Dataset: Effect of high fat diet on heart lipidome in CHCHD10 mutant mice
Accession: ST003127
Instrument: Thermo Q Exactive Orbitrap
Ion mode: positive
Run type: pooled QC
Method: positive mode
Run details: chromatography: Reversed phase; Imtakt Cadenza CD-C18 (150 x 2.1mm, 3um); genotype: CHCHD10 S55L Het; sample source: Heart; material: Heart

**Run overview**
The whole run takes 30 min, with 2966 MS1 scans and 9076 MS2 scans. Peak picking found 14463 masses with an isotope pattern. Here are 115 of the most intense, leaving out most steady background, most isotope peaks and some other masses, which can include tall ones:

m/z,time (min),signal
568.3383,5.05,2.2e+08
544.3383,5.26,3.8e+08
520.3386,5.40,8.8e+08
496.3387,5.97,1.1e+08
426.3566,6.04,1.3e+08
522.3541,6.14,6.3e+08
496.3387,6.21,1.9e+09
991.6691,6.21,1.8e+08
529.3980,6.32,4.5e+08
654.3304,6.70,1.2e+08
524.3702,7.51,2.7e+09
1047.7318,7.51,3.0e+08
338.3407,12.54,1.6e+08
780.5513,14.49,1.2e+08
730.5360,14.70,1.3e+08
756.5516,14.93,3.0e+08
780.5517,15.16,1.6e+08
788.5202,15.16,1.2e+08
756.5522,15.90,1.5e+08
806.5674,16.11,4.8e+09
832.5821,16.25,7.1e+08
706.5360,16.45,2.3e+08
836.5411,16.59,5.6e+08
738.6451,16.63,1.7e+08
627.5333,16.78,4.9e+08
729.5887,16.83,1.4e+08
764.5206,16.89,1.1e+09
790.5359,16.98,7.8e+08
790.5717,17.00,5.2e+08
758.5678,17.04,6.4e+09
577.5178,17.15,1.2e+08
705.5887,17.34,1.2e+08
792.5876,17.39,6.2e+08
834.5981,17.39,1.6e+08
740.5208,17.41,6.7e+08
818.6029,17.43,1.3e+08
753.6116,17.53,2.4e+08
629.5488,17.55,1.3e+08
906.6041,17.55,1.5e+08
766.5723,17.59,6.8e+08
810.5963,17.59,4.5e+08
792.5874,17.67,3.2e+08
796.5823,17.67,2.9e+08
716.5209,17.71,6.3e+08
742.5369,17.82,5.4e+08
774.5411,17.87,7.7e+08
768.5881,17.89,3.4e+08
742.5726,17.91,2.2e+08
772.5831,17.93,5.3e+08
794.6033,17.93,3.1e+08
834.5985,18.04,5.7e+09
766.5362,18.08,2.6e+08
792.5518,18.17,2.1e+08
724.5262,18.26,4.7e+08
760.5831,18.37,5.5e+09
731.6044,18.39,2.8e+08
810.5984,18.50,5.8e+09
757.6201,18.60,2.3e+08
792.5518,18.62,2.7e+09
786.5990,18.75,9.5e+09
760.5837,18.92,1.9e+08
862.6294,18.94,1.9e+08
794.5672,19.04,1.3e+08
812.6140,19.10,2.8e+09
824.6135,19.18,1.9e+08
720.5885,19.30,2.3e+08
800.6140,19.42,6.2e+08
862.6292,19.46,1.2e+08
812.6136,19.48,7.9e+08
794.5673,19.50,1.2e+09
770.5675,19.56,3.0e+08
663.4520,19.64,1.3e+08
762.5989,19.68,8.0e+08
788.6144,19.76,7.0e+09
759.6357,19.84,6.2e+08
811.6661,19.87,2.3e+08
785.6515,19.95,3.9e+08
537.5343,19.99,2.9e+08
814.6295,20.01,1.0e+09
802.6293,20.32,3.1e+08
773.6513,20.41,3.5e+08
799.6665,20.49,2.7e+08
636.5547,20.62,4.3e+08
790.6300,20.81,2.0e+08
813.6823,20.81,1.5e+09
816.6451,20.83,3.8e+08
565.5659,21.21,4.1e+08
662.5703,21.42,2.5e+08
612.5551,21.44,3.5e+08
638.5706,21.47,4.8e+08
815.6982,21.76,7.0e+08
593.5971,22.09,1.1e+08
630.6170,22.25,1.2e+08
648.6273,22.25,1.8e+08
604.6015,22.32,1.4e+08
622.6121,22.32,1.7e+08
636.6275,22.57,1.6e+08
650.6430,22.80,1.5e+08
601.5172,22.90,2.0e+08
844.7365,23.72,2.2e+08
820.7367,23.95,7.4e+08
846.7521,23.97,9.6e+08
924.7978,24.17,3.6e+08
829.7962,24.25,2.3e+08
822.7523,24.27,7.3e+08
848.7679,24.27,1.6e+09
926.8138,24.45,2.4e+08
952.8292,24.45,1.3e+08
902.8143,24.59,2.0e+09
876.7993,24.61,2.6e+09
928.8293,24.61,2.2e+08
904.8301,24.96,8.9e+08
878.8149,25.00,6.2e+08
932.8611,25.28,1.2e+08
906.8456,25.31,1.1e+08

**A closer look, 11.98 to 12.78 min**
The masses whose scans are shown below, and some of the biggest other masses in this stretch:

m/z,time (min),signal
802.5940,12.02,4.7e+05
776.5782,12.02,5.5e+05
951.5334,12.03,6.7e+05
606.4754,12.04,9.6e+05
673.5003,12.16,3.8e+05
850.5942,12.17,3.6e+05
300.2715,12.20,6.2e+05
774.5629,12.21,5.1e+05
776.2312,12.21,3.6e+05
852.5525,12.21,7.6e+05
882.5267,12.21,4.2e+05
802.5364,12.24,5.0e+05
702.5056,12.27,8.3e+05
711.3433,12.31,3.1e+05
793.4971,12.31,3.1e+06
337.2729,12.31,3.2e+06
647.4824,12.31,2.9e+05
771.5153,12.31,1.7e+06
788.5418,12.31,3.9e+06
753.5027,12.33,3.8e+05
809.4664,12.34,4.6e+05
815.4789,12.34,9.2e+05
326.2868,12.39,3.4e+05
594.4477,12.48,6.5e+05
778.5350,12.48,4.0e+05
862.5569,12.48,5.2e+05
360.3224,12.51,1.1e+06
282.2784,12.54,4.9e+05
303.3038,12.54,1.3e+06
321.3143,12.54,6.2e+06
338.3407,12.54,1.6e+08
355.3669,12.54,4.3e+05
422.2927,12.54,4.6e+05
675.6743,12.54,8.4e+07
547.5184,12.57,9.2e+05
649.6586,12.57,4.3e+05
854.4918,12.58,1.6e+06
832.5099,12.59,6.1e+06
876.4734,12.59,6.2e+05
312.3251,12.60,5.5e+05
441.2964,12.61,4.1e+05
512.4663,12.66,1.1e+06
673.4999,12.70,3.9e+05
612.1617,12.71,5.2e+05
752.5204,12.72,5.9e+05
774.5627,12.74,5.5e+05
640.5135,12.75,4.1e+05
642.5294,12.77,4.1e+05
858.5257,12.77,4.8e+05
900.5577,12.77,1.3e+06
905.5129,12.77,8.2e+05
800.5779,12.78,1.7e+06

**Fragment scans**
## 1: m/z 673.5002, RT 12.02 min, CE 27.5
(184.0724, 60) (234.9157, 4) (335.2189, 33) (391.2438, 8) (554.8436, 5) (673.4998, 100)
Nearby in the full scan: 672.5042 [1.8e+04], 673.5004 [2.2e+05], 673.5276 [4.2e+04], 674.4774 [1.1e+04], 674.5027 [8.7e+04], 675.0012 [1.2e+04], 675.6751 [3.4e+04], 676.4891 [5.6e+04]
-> Formula candidates: C39H70NaO7+ 0.37. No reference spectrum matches.

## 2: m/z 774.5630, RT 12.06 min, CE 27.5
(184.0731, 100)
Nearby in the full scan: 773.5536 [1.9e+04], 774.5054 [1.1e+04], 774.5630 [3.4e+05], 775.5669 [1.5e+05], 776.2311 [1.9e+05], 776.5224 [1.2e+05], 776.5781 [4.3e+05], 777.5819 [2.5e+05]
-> Ion C42H81NO9P+, likely [M+H]+ of C42H80NO9P; structure open.

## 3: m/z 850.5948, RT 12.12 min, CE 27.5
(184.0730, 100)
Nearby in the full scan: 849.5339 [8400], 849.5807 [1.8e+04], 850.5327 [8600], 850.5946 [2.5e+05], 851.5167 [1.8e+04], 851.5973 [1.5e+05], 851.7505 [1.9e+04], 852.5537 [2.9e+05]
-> Likely the lipid PC 40:6;O (C48H84NO9P, [M+H]+).

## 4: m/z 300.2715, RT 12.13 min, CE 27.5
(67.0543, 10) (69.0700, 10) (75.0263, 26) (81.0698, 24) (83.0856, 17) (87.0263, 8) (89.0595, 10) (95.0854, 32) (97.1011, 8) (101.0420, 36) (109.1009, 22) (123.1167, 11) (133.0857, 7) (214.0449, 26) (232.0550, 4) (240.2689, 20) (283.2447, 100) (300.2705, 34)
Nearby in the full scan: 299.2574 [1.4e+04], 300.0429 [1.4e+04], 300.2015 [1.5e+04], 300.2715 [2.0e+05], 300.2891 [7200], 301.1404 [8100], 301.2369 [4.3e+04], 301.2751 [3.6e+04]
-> Ion C18H38NS+, likely [M+H]+ of C18H37NS; structure open.
Peak formulas, by exact mass:
- 300.2705 = precursor
- 283.2447 = C18H35S+ loss of NH3
- 240.2689 = C16H34N+ loss of C2H4S
- 123.1167 = C9H15+
- 109.1009 = C8H13+
- 101.0420 = C5H9S+ loss of C13H29N
- 97.1011 = C7H13+
- 95.0854 = C7H11+
- 87.0263 = C4H7S+
- 83.0856 = C6H11+
- 81.0698 = C6H9+
- 75.0263 = C3H7S+
- 69.0700 = C5H9+
- 67.0543 = C5H7+

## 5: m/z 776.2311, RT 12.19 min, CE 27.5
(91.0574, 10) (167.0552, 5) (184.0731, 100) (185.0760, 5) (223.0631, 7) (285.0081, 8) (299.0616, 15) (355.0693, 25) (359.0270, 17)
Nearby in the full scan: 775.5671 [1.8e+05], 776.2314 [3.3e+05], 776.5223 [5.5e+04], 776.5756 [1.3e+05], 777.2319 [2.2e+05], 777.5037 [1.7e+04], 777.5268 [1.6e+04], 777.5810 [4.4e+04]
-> Likely siloxane background ion. The spectrum may be mixed.

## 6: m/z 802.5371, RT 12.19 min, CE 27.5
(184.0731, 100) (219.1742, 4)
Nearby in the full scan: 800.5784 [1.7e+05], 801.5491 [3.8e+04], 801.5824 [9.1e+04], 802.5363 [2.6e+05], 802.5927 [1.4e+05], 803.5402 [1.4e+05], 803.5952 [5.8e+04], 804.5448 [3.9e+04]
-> Tentative composition C46H77NO8P+. Likely class: Glycerophospholipids.

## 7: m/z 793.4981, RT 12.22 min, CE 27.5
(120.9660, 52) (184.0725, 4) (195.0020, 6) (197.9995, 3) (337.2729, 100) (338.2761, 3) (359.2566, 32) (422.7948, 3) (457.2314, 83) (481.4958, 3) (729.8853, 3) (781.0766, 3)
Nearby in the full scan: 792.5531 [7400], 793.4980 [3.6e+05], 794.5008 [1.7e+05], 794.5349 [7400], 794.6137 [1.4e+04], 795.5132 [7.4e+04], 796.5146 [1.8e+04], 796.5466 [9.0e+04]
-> Ion C42H75NaO10P+, likely [M+Na]+ of C42H75O10P; structure open.
Peak formulas, by exact mass:
- 457.2314 = C21H39NaO7P+
- 359.2566 = C23H35O3+
- 337.2729 = C21H37O3+
- 195.0020 = C3H9NaO6P+

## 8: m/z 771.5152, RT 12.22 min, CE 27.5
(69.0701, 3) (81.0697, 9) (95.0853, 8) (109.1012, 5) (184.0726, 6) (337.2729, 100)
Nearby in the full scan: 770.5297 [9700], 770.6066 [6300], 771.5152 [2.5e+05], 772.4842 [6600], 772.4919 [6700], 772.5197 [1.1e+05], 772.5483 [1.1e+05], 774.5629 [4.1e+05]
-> Comes out with scan 7, and the two masses fit one molecule, C42H75O10P, as [M+Na]+ there and [M+H]+ here. That would make the ion C42H76O10P+.
Peak formulas, by exact mass:
- 337.2729 = C21H37O3+
- 109.1012 = C8H13+
- 95.0853 = C7H11+
- 81.0697 = C6H9+

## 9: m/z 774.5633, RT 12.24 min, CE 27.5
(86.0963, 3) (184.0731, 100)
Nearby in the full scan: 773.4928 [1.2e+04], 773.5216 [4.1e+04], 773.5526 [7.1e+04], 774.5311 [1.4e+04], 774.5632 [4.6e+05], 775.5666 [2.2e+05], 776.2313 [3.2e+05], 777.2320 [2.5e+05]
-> Ion C42H81NO9P+, likely [M+H]+ of C42H80NO9P; structure open.

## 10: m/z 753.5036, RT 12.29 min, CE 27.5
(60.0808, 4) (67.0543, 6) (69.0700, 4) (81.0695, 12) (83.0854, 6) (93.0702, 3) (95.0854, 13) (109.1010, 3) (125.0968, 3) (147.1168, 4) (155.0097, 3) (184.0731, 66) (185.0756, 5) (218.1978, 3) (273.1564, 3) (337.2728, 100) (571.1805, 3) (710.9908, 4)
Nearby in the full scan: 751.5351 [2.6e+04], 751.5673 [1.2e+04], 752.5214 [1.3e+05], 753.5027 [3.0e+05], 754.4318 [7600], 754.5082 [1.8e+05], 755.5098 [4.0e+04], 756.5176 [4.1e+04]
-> By mass alone: 95.0854 C7H11+, 83.0854 C6H11+, 81.0695 C6H9+, 67.0543 C5H7+. Formula candidates: C44H69N2O8+ 0.17. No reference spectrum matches.

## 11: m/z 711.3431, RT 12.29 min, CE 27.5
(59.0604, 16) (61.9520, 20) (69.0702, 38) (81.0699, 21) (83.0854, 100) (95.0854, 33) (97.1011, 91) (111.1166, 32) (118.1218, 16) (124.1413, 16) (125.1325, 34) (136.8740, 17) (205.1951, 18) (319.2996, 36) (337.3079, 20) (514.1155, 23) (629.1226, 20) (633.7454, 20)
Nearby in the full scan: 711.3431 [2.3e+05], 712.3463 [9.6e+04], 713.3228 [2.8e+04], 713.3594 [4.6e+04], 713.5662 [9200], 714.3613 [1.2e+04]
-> By mass alone: 125.1325 C9H17+, 111.1166 C8H15+, 97.1011 C7H13+, 95.0854 C7H11+, 83.0854 C6H11+, 81.0699 C6H9+, 69.0702 C5H9+, 59.0604 C2H7N2+. Formula: undetermined. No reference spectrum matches.

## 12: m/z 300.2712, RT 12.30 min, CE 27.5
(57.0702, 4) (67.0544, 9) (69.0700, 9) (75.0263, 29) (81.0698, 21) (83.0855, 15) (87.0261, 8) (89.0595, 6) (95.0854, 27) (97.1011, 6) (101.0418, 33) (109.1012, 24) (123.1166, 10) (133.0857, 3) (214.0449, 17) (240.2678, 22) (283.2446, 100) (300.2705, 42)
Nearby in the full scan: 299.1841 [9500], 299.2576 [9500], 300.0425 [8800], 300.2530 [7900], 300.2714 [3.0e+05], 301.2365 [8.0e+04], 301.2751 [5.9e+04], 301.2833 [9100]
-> Ion C18H38NS+, likely [M+H]+ of C18H37NS; structure open.
Peak formulas, by exact mass:
- 300.2705 = precursor
- 283.2446 = C18H35S+ loss of NH3
- 240.2678 = C16H34N+ loss of C2H4S
- 123.1166 = C9H15+
- 109.1012 = C8H13+
- 101.0418 = C5H9S+ loss of C13H29N
- 97.1011 = C7H13+
- 95.0854 = C7H11+
- 87.0261 = C4H7S+
- 83.0855 = C6H11+
- 81.0698 = C6H9+
- 75.0263 = C3H7S+
- 69.0700 = C5H9+
- 67.0544 = C5H7+

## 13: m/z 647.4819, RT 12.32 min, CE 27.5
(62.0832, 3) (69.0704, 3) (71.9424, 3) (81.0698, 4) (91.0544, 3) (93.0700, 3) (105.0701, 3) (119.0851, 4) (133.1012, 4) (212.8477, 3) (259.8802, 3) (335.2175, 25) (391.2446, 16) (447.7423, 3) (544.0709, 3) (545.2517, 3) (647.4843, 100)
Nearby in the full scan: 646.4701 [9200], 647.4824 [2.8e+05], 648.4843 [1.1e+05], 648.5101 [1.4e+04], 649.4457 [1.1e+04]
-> Formula candidates: C34H67N2O9+ 0.64. If C34H67N2O9+: assigned ions: 391.2446 C18H35N2O7+, 335.2175 C15H31N2O6+, 133.1012 C10H13+, 119.0851 C9H11+, 105.0701 C8H9+, 93.0700 C7H9+, 91.0544 C7H7+, 81.0698 C6H9+, 69.0704 C5H9+. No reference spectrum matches.

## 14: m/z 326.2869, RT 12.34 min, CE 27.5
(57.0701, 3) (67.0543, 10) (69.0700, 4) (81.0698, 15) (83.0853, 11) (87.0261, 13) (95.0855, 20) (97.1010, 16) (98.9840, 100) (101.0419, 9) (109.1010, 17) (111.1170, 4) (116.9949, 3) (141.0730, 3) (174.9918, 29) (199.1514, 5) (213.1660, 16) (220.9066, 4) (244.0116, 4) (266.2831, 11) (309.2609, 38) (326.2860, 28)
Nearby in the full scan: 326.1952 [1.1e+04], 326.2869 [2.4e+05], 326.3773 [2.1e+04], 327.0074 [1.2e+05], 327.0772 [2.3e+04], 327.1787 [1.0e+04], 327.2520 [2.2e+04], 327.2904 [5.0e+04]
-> Ion C20H40NS+, likely [M+H]+ of C20H39NS; structure open. A better scan would help confirm this.
Structure candidates for C20H39NS [M+H]+, most likely first:
- CCCCCCCCC=CCCCCCCCC1NCCS1 (in silico) 0.15
- not listed 0.85
Peak formulas, by exact mass:
- 326.2860 = precursor
- 309.2609 = C20H37S+ loss of NH3
- 266.2831 = C18H36N+ loss of C2H4S
- 213.1660 = C13H25S+ loss of C7H15N
- 199.1514 = C12H23S+ loss of C8H17N
- 109.1010 = C8H13+
- 101.0419 = C5H9S+
- 97.1010 = C7H13+
- 95.0855 = C7H11+
- 87.0261 = C4H7S+
- 83.0853 = C6H11+
- 81.0698 = C6H9+
- 69.0700 = C5H9+
- 67.0543 = C5H7+

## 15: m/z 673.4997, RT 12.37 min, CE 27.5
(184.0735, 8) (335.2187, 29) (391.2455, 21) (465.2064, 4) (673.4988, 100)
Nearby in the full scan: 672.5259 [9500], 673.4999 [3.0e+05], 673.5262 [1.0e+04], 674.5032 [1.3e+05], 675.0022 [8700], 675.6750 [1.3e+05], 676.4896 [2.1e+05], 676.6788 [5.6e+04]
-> Tentative composition C39H70NaO7+.
Peak formulas, by exact mass:
- 673.4988 = precursor
- 391.2455 = C21H36NaO5+
- 335.2187 = C18H32NaO4+

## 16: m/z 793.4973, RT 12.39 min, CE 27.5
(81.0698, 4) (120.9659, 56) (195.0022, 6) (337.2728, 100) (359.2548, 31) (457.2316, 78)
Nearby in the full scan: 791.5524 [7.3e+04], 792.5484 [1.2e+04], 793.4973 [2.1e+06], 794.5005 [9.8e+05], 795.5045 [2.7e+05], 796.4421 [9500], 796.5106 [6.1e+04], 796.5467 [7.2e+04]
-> Ion C42H75NaO10P+, likely [M+Na]+ of C42H75O10P; structure open.
Peak formulas, by exact mass:
- 457.2316 = C21H39NaO7P+
- 359.2548 = C21H36NaO3+
- 337.2728 = C21H37O3+
- 195.0022 = C3H9NaO6P+

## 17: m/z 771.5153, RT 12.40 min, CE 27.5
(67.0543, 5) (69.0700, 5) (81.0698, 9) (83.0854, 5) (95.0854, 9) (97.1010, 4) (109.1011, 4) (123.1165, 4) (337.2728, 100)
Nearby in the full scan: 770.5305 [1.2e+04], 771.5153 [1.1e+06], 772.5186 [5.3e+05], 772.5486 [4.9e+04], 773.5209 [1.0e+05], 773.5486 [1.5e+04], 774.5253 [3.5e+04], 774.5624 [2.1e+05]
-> Elutes with scan 7, and together they fit one molecule, C42H75O10P, as [M+Na]+ there and [M+H]+ here. The ion is then C42H76O10P+.
Peak formulas, by exact mass:
- 337.2728 = C21H37O3+
- 109.1011 = C8H13+
- 95.0854 = C7H11+
- 83.0854 = C6H11+
- 81.0698 = C6H9+
- 69.0700 = C5H9+
- 67.0543 = C5H7+

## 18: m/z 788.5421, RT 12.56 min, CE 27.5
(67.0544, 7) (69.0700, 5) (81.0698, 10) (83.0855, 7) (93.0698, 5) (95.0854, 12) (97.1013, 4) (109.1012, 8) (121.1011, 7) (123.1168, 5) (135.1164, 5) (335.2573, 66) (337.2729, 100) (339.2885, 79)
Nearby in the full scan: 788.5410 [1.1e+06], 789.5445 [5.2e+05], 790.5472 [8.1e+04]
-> Ion C42H79NO10P+, likely [M+NH4]+ of C42H75O10P; structure open. Likely class: Glycerophospholipids.
Peak formulas, by exact mass:
- 339.2885 = C21H39O3+
- 337.2729 = C21H37O3+
- 335.2573 = C21H35O3+
- 135.1164 = C10H15+
- 123.1168 = C9H15+
- 121.1011 = C9H13+
- 109.1012 = C8H13+
- 97.1013 = C7H13+
- 95.0854 = C7H11+
- 93.0698 = C7H9+
- 83.0855 = C6H11+
- 81.0698 = C6H9+
- 69.0700 = C5H9+
- 67.0544 = C5H7+

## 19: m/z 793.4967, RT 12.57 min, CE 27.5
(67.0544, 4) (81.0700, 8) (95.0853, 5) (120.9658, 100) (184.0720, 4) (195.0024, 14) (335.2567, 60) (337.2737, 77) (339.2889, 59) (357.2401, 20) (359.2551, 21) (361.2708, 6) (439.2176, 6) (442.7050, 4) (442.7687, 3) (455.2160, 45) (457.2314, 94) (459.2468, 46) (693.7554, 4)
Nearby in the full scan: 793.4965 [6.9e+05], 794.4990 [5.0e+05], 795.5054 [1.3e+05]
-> Tentative composition C42H75NaO10P+.
Peak formulas, by exact mass:
- 459.2468 = C21H41NaO7P+
- 457.2314 = C21H39NaO7P+
- 455.2160 = C21H37NaO7P+
- 361.2708 = C21H38NaO3+
- 359.2551 = C21H36NaO3+
- 339.2889 = C21H39O3+
- 337.2737 = C21H37O3+
- 335.2567 = C21H35O3+
- 195.0024 = C3H9NaO6P+
- 95.0853 = C7H11+
- 81.0700 = C6H9+
- 67.0544 = C5H7+

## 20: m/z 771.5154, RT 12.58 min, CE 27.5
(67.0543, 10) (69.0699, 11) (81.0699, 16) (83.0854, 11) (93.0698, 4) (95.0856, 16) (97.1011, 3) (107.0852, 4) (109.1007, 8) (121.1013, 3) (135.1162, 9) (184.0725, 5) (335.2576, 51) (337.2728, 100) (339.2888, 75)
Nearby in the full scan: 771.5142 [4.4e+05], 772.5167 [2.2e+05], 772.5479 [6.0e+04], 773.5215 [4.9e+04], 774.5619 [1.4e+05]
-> This mass peaks at the same time as that of scan 7, and the two masses fit one molecule, C42H75O10P, as [M+Na]+ there and [M+H]+ here. The ion is then C42H76O10P+.
Peak formulas, by exact mass:
- 339.2888 = C21H39O3+
- 337.2728 = C21H37O3+
- 335.2576 = C21H35O3+
- 135.1162 = C10H15+
- 109.1007 = C8H13+
- 95.0856 = C7H11+
- 83.0854 = C6H11+
- 81.0699 = C6H9+
- 69.0699 = C5H9+
- 67.0543 = C5H7+

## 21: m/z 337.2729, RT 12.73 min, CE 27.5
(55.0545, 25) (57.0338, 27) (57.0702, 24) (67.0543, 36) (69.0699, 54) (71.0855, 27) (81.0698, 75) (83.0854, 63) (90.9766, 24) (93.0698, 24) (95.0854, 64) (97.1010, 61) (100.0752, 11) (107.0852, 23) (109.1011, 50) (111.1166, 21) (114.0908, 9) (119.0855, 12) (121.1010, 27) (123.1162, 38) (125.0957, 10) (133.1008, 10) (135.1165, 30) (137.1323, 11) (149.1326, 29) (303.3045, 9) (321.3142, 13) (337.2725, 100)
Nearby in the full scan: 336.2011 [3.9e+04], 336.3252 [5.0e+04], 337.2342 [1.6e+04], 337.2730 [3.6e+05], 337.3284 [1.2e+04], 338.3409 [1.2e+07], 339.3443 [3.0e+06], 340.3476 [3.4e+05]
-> Composition C21H37O3+; not identified further. May be an in-source fragment.
Peak formulas, by exact mass:
- 337.2725 = precursor
- 149.1326 = C11H17+ loss of C10H20O3
- 137.1323 = C10H17+
- 135.1165 = C10H15+
- 133.1008 = C10H13+
- 125.0957 = C8H13O+
- 123.1162 = C9H15+
- 121.1010 = C9H13+
- 119.0855 = C9H11+
- 111.1166 = C8H15+
- 109.1011 = C8H13+
- 107.0852 = C8H11+
- 97.1010 = C7H13+
- 95.0854 = C7H11+
- 93.0698 = C7H9+
- 83.0854 = C6H11+
- 81.0698 = C6H9+
- 71.0855 = C5H11+
- 69.0699 = C5H9+
- 67.0543 = C5H7+
- 57.0702 = C4H9+
- 57.0338 = C3H5O+
- 55.0545 = C4H7+

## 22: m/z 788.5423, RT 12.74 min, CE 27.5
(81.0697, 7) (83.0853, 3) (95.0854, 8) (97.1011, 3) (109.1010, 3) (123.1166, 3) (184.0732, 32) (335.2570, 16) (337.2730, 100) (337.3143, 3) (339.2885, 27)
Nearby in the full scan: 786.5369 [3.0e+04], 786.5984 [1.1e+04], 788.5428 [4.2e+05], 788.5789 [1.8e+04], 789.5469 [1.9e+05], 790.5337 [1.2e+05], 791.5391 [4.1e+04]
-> Composition C42H79NO10P+; not identified further.
Peak formulas, by exact mass:
- 339.2885 = C21H39O3+
- 337.2730 = C21H37O3+
- 335.2570 = C21H35O3+
- 95.0854 = C7H11+
- 81.0697 = C6H9+

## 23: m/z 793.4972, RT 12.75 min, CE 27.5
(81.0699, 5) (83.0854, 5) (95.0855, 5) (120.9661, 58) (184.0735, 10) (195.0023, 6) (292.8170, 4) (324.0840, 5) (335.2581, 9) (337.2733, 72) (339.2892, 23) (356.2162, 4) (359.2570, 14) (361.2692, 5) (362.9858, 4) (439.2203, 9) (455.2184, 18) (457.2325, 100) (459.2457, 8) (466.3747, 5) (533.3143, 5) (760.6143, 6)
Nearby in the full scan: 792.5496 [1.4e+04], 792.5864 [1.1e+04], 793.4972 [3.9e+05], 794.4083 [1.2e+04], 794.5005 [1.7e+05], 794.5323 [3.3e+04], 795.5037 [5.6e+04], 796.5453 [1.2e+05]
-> Ion C42H75NaO10P+, likely [M+Na]+ of C42H75O10P; structure open.
Peak formulas, by exact mass:
- 459.2457 = C21H41NaO7P+
- 457.2325 = C21H39NaO7P+
- 455.2184 = C23H36O7P+
- 439.2203 = C21H37NaO6P+
- 359.2570 = C23H35O3+
- 339.2892 = C21H39O3+
- 337.2733 = C21H37O3+
- 335.2581 = C21H35O3+
- 195.0023 = C3H9NaO6P+
- 95.0855 = C7H11+
- 83.0854 = C6H11+
- 81.0699 = C6H9+

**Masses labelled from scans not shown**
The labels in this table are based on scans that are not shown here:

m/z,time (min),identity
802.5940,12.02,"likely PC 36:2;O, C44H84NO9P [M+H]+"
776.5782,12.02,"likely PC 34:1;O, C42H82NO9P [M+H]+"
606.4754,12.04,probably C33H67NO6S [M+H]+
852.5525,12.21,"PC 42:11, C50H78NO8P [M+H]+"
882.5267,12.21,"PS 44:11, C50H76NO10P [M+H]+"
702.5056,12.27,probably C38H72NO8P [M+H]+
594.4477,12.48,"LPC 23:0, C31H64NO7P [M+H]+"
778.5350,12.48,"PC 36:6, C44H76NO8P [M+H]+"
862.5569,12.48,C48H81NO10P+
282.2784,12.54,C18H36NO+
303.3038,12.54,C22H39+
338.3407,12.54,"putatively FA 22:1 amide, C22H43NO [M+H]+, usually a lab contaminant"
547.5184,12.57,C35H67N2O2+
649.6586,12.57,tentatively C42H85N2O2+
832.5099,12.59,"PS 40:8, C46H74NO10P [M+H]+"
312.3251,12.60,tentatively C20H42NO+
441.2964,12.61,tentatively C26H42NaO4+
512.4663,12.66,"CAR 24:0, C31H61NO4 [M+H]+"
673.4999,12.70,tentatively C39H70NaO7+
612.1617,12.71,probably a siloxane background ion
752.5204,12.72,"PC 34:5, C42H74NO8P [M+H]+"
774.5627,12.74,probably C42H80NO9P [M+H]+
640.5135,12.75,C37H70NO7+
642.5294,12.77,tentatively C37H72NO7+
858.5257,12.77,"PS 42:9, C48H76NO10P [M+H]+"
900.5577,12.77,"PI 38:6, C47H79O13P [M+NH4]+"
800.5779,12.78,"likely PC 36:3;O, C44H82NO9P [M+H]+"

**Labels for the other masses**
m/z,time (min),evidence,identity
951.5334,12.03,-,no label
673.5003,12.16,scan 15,tentatively C39H70NaO7+
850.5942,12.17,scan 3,"likely PC 40:6;O, C48H84NO9P [M+H]+"
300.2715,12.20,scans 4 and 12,probably C18H37NS [M+H]+
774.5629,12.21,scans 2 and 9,probably C42H80NO9P [M+H]+
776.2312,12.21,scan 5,probably a siloxane background ion
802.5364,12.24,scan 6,tentatively C46H77NO8P+
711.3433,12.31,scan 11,no label
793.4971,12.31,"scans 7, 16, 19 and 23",probably C42H75O10P [M+Na]+
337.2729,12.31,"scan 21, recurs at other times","C21H37O3+ (perhaps background, or a peak's tail)"
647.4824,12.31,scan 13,no label
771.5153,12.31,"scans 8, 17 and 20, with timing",probably [M+H]+ of the molecule that gives 793.4971 (C42H75O10P)
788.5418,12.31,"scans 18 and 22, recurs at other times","probably C42H75O10P [M+NH4]+ (perhaps background, or a peak's tail)"
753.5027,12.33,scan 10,no label
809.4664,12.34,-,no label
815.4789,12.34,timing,probably [M+2Na-H]+ of the molecule that gives 793.4971 (C42H75O10P)
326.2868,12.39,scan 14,probably C20H39NS [M+H]+
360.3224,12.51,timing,"probably [M+Na]+ of the molecule that gives 338.3407 (putatively FA 22:1 amide), usually a lab contaminant"
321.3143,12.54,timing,"probably [M+H-NH3]+ of the molecule that gives 338.3407 (putatively FA 22:1 amide), usually a lab contaminant"
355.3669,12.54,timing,"probably [M+NH4]+ of the molecule that gives 338.3407 (putatively FA 22:1 amide), usually a lab contaminant"
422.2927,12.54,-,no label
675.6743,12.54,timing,"probably [2M+H]+ of the molecule that gives 338.3407 (putatively FA 22:1 amide), usually a lab contaminant"
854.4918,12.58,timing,probably [M+Na]+ of the molecule that gives 832.5099 (PS 40:8)
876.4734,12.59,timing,probably [M+2Na-H]+ of the molecule that gives 832.5099 (PS 40:8)
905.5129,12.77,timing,probably [M+Na]+ of the molecule that gives 900.5577 (PI 38:6)

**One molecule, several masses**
- At 12.31 min, 3 masses probably come from one molecule, C42H75O10P: 793.4971 [M+Na]+, 771.5153 [M+H]+ and 815.4789 [M+2Na-H]+.
- At 12.54 min, 5 masses probably come from one molecule, putatively FA 22:1 amide (C22H43NO), usually a lab contaminant: 338.3407 [M+H]+, 360.3224 [M+Na]+, 355.3669 [M+NH4]+, 675.6743 [2M+H]+ and 321.3143 [M+H-NH3]+.
- At 12.59 min, 3 masses probably come from one molecule, PS 40:8 (C46H74NO10P): 832.5099 [M+H]+, 854.4918 [M+Na]+ and 876.4734 [M+2Na-H]+.
- At 12.77 min, 2 masses probably come from one molecule, PI 38:6 (C47H79O13P): 900.5577 [M+NH4]+ and 905.5129 [M+Na]+.